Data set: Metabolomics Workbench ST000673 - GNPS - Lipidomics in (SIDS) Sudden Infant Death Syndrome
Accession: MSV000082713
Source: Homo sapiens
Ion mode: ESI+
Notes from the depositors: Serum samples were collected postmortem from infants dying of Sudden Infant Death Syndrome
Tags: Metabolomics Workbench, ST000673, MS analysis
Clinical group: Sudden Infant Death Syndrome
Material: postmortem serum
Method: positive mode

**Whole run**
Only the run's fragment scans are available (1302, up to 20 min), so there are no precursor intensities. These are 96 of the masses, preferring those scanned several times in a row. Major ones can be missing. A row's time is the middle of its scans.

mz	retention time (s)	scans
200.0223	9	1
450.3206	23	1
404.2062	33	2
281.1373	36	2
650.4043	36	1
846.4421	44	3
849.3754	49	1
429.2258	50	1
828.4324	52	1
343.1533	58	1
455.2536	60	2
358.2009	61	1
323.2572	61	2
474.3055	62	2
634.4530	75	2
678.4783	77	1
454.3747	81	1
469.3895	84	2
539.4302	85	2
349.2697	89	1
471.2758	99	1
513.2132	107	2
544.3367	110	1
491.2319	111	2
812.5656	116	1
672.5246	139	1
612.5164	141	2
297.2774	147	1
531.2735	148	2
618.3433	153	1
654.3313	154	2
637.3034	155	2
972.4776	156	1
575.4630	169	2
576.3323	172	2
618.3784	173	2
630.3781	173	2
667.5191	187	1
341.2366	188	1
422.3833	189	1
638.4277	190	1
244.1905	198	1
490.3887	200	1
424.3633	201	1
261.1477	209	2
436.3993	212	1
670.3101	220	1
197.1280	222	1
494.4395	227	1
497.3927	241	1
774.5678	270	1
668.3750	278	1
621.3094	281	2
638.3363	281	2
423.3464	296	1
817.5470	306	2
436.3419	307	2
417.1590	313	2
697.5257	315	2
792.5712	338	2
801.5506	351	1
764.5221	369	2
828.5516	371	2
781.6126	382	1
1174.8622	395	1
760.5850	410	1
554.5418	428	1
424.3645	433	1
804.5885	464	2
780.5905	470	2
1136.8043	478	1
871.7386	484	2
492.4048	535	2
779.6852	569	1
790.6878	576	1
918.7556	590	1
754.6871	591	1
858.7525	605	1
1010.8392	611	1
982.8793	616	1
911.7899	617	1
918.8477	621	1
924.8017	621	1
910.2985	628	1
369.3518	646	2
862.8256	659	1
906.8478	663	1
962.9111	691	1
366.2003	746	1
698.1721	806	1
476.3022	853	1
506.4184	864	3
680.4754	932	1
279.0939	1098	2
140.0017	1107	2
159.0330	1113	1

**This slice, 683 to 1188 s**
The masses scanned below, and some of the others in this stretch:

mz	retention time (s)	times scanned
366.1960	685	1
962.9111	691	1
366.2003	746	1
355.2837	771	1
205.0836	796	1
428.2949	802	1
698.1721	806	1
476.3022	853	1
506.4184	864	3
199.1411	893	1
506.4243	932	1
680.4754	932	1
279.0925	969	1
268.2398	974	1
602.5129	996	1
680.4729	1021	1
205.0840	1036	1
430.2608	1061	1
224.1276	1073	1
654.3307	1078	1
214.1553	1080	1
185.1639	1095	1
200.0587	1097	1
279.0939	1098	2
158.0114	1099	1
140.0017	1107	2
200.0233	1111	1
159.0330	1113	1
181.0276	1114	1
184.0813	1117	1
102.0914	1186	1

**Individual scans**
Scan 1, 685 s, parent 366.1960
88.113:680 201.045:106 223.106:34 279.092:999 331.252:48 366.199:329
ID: Candidate ion formulas, none certain: C25H24N3+ 0.74. Under C25H24N3+: fragments: 279.092 C20H11N2+, 88.113 C5H14N+.

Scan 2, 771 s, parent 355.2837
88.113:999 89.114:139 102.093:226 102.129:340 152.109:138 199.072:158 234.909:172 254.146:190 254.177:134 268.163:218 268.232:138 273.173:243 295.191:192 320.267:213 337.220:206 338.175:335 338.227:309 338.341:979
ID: Small ions: 102.129 C6H16N+.

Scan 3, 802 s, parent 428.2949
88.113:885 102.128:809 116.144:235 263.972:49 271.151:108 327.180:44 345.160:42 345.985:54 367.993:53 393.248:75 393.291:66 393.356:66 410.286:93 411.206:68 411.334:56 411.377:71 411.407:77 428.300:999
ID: Losses from the precursor: H2O to 410.286. Small ions: 116.144 C7H18N+, 102.128 C6H16N+.

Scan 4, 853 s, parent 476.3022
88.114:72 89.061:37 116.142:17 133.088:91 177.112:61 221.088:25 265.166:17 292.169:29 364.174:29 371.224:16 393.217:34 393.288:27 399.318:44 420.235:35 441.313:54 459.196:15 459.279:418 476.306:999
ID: Candidate ion formulas, none certain: C24H46NO6S+ 0.52. Under C24H46NO6S+: assigned ions: 459.279 C24H43O6S+, 265.166 C12H25O6+.

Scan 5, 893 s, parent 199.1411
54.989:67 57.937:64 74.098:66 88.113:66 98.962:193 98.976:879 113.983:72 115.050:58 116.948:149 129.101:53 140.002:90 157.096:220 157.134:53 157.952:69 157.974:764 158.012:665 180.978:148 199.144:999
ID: Small ions: 157.134 C8H17N2O+, 88.113 C5H14N+.

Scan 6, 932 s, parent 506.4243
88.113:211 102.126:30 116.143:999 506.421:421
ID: Small ions: 116.143 C7H18N+, 88.113 C5H14N+. Candidate ion formulas, none certain: C28H60NO4S+ 0.13.

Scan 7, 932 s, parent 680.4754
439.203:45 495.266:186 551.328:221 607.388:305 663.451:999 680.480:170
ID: [M+NH4]+ of C42H63O4P; probably Tris(2,4-di-tert-butylphenyl)phosphate, CC(C)(C)c1ccc(OP(=O)(Oc2ccc(C(C)(C)C)cc2C(C)(C)C)Oc2ccc(C(C)(C)C)cc2C(C)(C)C)c(C(C)(C)C)c1 or a near isomer. (p = 0.78). Class: Organic phosphoric acids and derivatives.
Candidates for C42H63O4P [M+NH4]+, with the chance of each:
  Tris(2,4-di-tert-butylphenyl)phosphate, CC(C)(C)c1ccc(OP(=O)(Oc2ccc(C(C)(C)C)cc2C(C)(C)C)Oc2ccc(C(C)(C)C)cc2C(C)(C)C)c(C(C)(C)C)c1: 36%
  tris(3,5-ditert-butylphenyl) phosphate, CC(C)(C)c1cc(OP(=O)(Oc2cc(C(C)(C)C)cc(C(C)(C)C)c2)Oc2cc(C(C)(C)C)cc(C(C)(C)C)c2)cc(C(C)(C)C)c1: 4%
  not listed: 60%
Peak assignments:
  m/z 439.203 C26H32O4P+
  m/z 495.266 C30H40O4P+ (C12H27N lost)
  m/z 551.328 C34H48O4P+ (C8H19N lost)
  m/z 663.451 C42H64O4P+ (NH3 lost)
  m/z 680.480 C42H67NO4P+ precursor

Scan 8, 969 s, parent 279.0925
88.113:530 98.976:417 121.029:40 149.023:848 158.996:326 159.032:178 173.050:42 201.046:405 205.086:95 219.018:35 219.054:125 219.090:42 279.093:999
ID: Composition C18H16OP+; not identified further. Much of the strong signal is not assigned to this ion.

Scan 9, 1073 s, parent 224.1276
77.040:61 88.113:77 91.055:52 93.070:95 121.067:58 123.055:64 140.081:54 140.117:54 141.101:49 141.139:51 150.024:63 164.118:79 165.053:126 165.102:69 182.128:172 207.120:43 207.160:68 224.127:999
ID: Ion formula probably C12H18NO3+. The call may need more than this one scan.

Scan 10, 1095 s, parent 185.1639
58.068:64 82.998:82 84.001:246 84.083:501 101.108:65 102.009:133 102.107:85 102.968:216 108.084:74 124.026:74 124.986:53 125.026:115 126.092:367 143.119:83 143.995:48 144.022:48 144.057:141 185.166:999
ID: Ion formula probably C10H21N2O+. The call may need more than this one scan.

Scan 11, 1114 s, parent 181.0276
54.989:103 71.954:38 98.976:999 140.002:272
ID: Probably not a sample metabolite as such: calcium adduct ion, CaC6H9N2O2+. (p = 0.89)

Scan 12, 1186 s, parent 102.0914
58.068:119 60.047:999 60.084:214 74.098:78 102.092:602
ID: Ion formula probably C5H12NO+.

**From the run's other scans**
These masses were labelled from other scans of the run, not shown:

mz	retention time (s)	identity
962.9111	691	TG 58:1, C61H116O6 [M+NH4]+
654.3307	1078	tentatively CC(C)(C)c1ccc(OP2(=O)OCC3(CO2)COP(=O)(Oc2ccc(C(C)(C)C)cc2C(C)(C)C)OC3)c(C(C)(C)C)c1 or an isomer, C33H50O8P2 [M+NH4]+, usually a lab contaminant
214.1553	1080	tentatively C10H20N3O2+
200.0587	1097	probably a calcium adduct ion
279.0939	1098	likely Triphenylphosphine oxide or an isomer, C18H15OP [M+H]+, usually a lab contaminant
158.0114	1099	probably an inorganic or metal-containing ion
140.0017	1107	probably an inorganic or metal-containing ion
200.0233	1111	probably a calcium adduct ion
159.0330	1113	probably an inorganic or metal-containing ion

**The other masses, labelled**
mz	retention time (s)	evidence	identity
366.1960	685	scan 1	unknown
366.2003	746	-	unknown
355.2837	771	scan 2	unknown
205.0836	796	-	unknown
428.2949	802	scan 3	unknown
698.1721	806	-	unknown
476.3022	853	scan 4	unknown
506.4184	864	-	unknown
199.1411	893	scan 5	unknown
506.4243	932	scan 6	unknown
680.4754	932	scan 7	likely Tris(2,4-di-tert-butylphenyl)phosphate or an isomer, C42H63O4P [M+NH4]+, usually a lab contaminant
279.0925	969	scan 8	probably C18H16OP+ (the spectrum may be mixed)
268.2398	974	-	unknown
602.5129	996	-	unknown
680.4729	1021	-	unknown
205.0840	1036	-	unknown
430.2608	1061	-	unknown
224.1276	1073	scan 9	tentatively C12H18NO3+
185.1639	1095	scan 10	tentatively C10H21N2O+
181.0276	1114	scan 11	probably a calcium adduct ion
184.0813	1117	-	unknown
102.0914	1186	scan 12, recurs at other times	tentatively C5H12NO+ (perhaps background, or a peak's tail)